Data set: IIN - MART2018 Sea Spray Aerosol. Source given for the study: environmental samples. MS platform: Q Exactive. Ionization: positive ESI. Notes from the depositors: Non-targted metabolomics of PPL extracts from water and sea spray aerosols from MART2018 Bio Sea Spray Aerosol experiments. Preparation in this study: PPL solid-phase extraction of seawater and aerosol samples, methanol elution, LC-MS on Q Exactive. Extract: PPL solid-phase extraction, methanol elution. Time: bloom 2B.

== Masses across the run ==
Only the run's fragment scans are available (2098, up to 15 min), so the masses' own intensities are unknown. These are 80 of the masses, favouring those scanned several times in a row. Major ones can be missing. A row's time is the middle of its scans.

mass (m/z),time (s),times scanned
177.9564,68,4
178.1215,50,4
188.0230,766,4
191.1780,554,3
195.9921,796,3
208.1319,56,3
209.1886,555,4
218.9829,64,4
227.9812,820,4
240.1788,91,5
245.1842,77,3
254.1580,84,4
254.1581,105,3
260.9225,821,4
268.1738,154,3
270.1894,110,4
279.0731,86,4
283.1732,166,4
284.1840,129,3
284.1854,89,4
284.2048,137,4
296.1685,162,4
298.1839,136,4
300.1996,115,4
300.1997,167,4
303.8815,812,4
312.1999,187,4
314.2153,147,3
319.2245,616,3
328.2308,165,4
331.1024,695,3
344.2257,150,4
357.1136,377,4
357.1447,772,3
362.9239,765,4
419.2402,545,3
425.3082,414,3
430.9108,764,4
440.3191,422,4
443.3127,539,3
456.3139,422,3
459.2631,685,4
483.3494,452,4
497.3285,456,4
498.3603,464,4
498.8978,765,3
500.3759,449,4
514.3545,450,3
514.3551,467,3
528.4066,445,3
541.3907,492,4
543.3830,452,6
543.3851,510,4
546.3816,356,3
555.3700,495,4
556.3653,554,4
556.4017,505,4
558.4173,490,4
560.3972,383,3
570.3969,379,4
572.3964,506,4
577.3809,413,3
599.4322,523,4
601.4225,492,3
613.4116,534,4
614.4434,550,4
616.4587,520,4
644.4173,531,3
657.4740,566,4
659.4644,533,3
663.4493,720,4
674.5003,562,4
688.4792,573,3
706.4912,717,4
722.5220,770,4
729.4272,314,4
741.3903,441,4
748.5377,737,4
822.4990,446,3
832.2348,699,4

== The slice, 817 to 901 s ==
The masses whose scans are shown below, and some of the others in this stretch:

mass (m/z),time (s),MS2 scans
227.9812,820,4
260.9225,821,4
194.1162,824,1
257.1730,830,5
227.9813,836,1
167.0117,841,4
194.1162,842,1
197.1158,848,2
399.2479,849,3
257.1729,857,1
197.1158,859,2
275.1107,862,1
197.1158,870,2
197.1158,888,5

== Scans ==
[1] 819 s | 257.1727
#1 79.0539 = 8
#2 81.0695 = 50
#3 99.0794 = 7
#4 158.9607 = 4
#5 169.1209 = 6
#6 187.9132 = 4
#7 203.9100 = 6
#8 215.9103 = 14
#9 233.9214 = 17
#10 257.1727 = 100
Low-mass fragments fit 169.1209 C10H17O2+, 99.0794 C6H11O+, 81.0695 C6H9+, 79.0539 C6H7+.

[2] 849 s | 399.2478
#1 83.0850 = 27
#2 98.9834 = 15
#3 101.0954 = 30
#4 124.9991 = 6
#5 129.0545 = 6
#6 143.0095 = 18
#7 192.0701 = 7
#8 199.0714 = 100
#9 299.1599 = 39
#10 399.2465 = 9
Formula C18H39O7P, ion [M+H]+. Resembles Tri(butoxyethyl)phosphate (CCCCOCCOP(=O)(OCCOCCCC)OCCOCCCC) but not peak for peak; possibly an isomer. Belongs to Organic acids and derivatives / Organic phosphoric acids and derivatives.
Annotated peaks: m/z 399.2465 C18H40O7P+ precursor | m/z 299.1599 C12H28O6P+ | m/z 199.0714 C6H16O5P+ | m/z 143.0095 C2H8O5P+ | m/z 124.9991 C2H6O4P+ | m/z 101.0954 C6H13O+ | m/z 98.9834 H4O4P+ | m/z 83.0850 C6H11+

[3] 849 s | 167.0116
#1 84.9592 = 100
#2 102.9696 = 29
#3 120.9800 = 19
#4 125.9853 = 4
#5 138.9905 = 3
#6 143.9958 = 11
Reads as inorganic or metal-containing ion.

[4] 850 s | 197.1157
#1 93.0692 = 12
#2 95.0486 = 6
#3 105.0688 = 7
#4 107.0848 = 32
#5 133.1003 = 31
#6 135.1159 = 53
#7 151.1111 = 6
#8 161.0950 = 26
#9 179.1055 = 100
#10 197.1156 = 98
[M+H]+ of Loliolide (C11H16O3); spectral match. CC1(C)CC(O)CC2(C)OC(=O)C=C12. Class: Organoheterocyclic compounds > Benzofurans.
Annotated peaks: m/z 197.1156 C11H17O3+ precursor | m/z 179.1055 C11H15O2+ loss of H2O | m/z 161.0950 C11H13O+ loss of 2 H2O | m/z 151.1111 C10H15O+ loss of CH2O2 | m/z 135.1159 C10H15+ loss of CH2O3 | m/z 133.1003 C10H13+ loss of CH2O2 + H2O | m/z 107.0848 C8H11+ loss of C3H6O3 | m/z 105.0688 C8H9+ loss of C3H8O3 | m/z 95.0486 C6H7O+ | m/z 93.0692 C7H9+

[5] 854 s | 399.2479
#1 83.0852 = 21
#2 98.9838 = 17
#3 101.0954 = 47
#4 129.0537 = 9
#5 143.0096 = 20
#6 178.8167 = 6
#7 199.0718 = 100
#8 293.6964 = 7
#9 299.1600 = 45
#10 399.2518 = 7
Level 3: C18H39O7P | [M+H]+ | Tri(butoxyethyl)phosphate or isomer | CCCCOCCOP(=O)(OCCOCCCC)OCCOCCCC. Compound class: Organic acids and derivatives / Organic phosphoric acids and derivatives.
Annotated peaks: m/z 399.2518 C18H40O7P+ precursor | m/z 299.1600 C12H28O6P+ | m/z 199.0718 C6H16O5P+ | m/z 143.0096 C2H8O5P+ | m/z 101.0954 C6H13O+ | m/z 98.9838 H4O4P+ | m/z 83.0852 C6H11+

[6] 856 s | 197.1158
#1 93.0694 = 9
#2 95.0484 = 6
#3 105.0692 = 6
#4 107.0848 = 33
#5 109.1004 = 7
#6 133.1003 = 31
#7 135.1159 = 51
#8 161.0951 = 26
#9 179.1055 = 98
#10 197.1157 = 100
C11H16O3, seen as [M+H]+. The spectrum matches Loliolide, CC1(C)CC(O)CC2(C)OC(=O)C=C12 (MSI level 2). Class: Benzofurans.
Annotated peaks: m/z 197.1157 C11H17O3+ precursor | m/z 179.1055 C11H15O2+ loss of H2O | m/z 161.0951 C11H13O+ loss of 2 H2O | m/z 135.1159 C10H15+ loss of CH2O3 | m/z 133.1003 C10H13+ loss of CH2O2 + H2O | m/z 109.1004 C8H13+ loss of C3H4O3 | m/z 107.0848 C8H11+ loss of C3H6O3 | m/z 105.0692 C8H9+ loss of C3H8O3 | m/z 95.0484 C6H7O+ | m/z 93.0694 C7H9+

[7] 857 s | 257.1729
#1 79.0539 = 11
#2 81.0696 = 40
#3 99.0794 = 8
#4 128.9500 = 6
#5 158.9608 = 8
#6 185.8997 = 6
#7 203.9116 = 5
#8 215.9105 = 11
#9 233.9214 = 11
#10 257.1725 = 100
Low-mass fragments fit 99.0794 C6H11O+, 81.0696 C6H9+, 79.0539 C6H7+. Ranked ion formulas (unconfirmed): C14H25O4+, score 0.21.

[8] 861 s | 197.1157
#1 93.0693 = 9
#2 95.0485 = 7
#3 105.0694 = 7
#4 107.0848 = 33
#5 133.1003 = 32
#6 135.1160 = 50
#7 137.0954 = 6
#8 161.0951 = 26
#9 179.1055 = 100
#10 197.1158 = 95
[M+H]+, C11H16O3, CC1(C)CC(O)CC2(C)OC(=O)C=C12, Loliolide [level 2]. Compound class: Organoheterocyclic compounds > Benzofurans.
Annotated peaks: m/z 197.1158 C11H17O3+ precursor | m/z 179.1055 C11H15O2+ loss of H2O | m/z 161.0951 C11H13O+ loss of 2 H2O | m/z 137.0954 C9H13O+ loss of C2H4O2 | m/z 135.1160 C10H15+ loss of CH2O3 | m/z 133.1003 C10H13+ loss of CH2O2 + H2O | m/z 107.0848 C8H11+ loss of C3H6O3 | m/z 105.0694 C8H9+ loss of C3H8O3 | m/z 95.0485 C6H7O+ | m/z 93.0693 C7H9+

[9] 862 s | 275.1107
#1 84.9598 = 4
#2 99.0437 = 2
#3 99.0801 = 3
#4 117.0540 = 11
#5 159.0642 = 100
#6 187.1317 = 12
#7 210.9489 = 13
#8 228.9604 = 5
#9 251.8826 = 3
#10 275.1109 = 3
Best ion formula, uncertain: C12H19O7+.
Annotated peaks: m/z 275.1109 C12H19O7+ precursor | m/z 187.1317 C10H19O3+ loss of C2O4 | m/z 159.0642 C7H11O4+ | m/z 117.0540 C5H9O3+
Possible structures for C12H18O7 [M+H]+ (probability): 2,3-diacetyloxypropyl 4-oxopentanoate, CC(=O)CCC(=O)OCC(COC(C)=O)OC(C)=O, p=19% | CC(=O)CCC(=O)OC(COC(C)=O)COC(C)=O (in silico), p=7% | not listed, p=74%

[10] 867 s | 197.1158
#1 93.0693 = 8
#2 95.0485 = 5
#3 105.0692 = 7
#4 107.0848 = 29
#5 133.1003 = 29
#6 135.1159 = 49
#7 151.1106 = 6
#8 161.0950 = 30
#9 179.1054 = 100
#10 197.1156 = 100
[M+H]+ of Loliolide (C11H16O3); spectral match. CC1(C)CC(O)CC2(C)OC(=O)C=C12. Compound class: Benzofurans.
Annotated peaks: m/z 197.1156 C11H17O3+ precursor | m/z 179.1054 C11H15O2+ loss of H2O | m/z 161.0950 C11H13O+ loss of 2 H2O | m/z 151.1106 C10H15O+ loss of CH2O2 | m/z 135.1159 C10H15+ loss of CH2O3 | m/z 133.1003 C10H13+ loss of CH2O2 + H2O | m/z 107.0848 C8H11+ loss of C3H6O3 | m/z 105.0692 C8H9+ loss of C3H8O3 | m/z 95.0485 C6H7O+ | m/z 93.0693 C7H9+

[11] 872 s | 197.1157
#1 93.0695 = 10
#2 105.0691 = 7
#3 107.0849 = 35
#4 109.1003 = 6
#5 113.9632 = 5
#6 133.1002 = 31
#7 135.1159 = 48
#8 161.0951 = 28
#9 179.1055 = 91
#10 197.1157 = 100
Neutral formula C11H16O3 ([M+H]+); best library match Loliolide, SMILES CC1(C)CC(O)CC2(C)OC(=O)C=C12. A positional isomer or stereoisomer could give the same spectrum. Class: Benzofurans.
Annotated peaks: m/z 197.1157 C11H17O3+ precursor | m/z 179.1055 C11H15O2+ loss of H2O | m/z 161.0951 C11H13O+ loss of 2 H2O | m/z 135.1159 C10H15+ loss of CH2O3 | m/z 133.1002 C10H13+ loss of CH2O2 + H2O | m/z 109.1003 C8H13+ loss of C3H4O3 | m/z 107.0849 C8H11+ loss of C3H6O3 | m/z 105.0691 C8H9+ loss of C3H8O3 | m/z 93.0695 C7H9+

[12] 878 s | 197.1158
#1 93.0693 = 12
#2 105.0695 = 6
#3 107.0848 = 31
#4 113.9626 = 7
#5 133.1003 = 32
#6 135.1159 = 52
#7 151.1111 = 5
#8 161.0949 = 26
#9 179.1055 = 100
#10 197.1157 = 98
Level 2: Loliolide | C11H16O3 | [M+H]+ | CC1(C)CC(O)CC2(C)OC(=O)C=C12. Belongs to Organoheterocyclic compounds / Benzofurans.
Annotated peaks: m/z 197.1157 C11H17O3+ precursor | m/z 179.1055 C11H15O2+ loss of H2O | m/z 161.0949 C11H13O+ loss of 2 H2O | m/z 151.1111 C10H15O+ loss of CH2O2 | m/z 135.1159 C10H15+ loss of CH2O3 | m/z 133.1003 C10H13+ loss of CH2O2 + H2O | m/z 107.0848 C8H11+ loss of C3H6O3 | m/z 105.0695 C8H9+ loss of C3H8O3 | m/z 93.0693 C7H9+

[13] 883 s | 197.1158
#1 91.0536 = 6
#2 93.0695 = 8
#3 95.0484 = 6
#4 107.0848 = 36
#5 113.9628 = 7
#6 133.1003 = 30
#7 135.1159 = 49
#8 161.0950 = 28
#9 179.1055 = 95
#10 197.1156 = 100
Neutral formula C11H16O3 ([M+H]+); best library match Loliolide, SMILES C1C(O)CC(C)(C)C2=CC(=O)OC12C. Belongs to Organoheterocyclic compounds / Benzofurans.
Annotated peaks: m/z 197.1156 C11H17O3+ precursor | m/z 179.1055 C11H15O2+ loss of H2O | m/z 161.0950 C11H13O+ loss of 2 H2O | m/z 135.1159 C10H15+ loss of CH2O3 | m/z 133.1003 C10H13+ loss of CH2O2 + H2O | m/z 107.0848 C8H11+ loss of C3H6O3 | m/z 95.0484 C6H7O+ | m/z 93.0695 C7H9+ | m/z 91.0536 C7H7+

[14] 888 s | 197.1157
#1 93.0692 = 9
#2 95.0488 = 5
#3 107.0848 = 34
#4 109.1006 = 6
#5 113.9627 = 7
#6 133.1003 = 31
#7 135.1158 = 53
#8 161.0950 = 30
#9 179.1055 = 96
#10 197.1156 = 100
Level 2: Loliolide | C11H16O3 | [M+H]+ | CC1(C)CC(O)CC2(C)OC(=O)C=C12. Class: Benzofurans.
Annotated peaks: m/z 197.1156 C11H17O3+ precursor | m/z 179.1055 C11H15O2+ loss of H2O | m/z 161.0950 C11H13O+ loss of 2 H2O | m/z 135.1158 C10H15+ loss of CH2O3 | m/z 133.1003 C10H13+ loss of CH2O2 + H2O | m/z 109.1006 C8H13+ loss of C3H4O3 | m/z 107.0848 C8H11+ loss of C3H6O3 | m/z 95.0488 C6H7O+ | m/z 93.0692 C7H9+

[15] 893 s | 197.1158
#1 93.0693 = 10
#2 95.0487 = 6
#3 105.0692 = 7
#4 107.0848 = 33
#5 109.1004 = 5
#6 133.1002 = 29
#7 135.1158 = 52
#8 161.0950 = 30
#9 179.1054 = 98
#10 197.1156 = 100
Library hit: Loliolide; C11H16O3; [M+H]+; CC1(C)CC(O)CC2(C)OC(=O)C=C12. Belongs to Benzofurans.
Annotated peaks: m/z 197.1156 C11H17O3+ precursor | m/z 179.1054 C11H15O2+ loss of H2O | m/z 161.0950 C11H13O+ loss of 2 H2O | m/z 135.1158 C10H15+ loss of CH2O3 | m/z 133.1002 C10H13+ loss of CH2O2 + H2O | m/z 109.1004 C8H13+ loss of C3H4O3 | m/z 107.0848 C8H11+ loss of C3H6O3 | m/z 105.0692 C8H9+ loss of C3H8O3 | m/z 95.0487 C6H7O+ | m/z 93.0693 C7H9+

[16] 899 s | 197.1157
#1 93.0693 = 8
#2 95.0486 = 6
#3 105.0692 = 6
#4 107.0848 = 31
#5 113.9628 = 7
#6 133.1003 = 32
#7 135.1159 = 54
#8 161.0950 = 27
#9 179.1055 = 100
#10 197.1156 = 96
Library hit: Loliolide; C11H16O3; [M+H]+; CC12CC(O)CC(C)(C)C1=CC(=O)O2. Compound class: Organoheterocyclic compounds / Benzofurans.
Annotated peaks: m/z 197.1156 C11H17O3+ precursor | m/z 179.1055 C11H15O2+ loss of H2O | m/z 161.0950 C11H13O+ loss of 2 H2O | m/z 135.1159 C10H15+ loss of CH2O3 | m/z 133.1003 C10H13+ loss of CH2O2 + H2O | m/z 107.0848 C8H11+ loss of C3H6O3 | m/z 105.0692 C8H9+ loss of C3H8O3 | m/z 95.0486 C6H7O+ | m/z 93.0693 C7H9+

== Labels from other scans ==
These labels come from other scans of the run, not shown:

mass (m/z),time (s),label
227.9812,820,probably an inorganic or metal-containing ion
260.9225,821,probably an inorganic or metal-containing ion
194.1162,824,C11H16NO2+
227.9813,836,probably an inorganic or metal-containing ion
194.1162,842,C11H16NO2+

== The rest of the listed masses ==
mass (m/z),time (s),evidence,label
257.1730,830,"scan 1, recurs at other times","unknown (perhaps background, or a peak's tail)"
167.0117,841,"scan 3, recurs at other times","probably an inorganic or metal-containing ion (perhaps background, or a peak's tail)"
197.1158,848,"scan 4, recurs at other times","putatively Loliolide, C11H16O3 [M+H]+ (perhaps background, or a peak's tail)"
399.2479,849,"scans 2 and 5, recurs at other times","tentatively Tri(butoxyethyl)phosphate or an isomer, C18H39O7P [M+H]+, usually a lab contaminant (perhaps background, or a peak's tail)"
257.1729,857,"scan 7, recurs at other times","unknown (perhaps background, or a peak's tail)"
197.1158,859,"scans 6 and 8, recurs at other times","putatively Loliolide, C11H16O3 [M+H]+ (perhaps background, or a peak's tail)"
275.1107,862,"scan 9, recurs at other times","tentatively C12H19O7+ (perhaps background, or a peak's tail)"
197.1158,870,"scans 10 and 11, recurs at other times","putatively Loliolide, C11H16O3 [M+H]+ (perhaps background, or a peak's tail)"
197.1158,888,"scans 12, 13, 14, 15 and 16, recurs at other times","putatively Loliolide, C11H16O3 [M+H]+ (perhaps background, or a peak's tail)"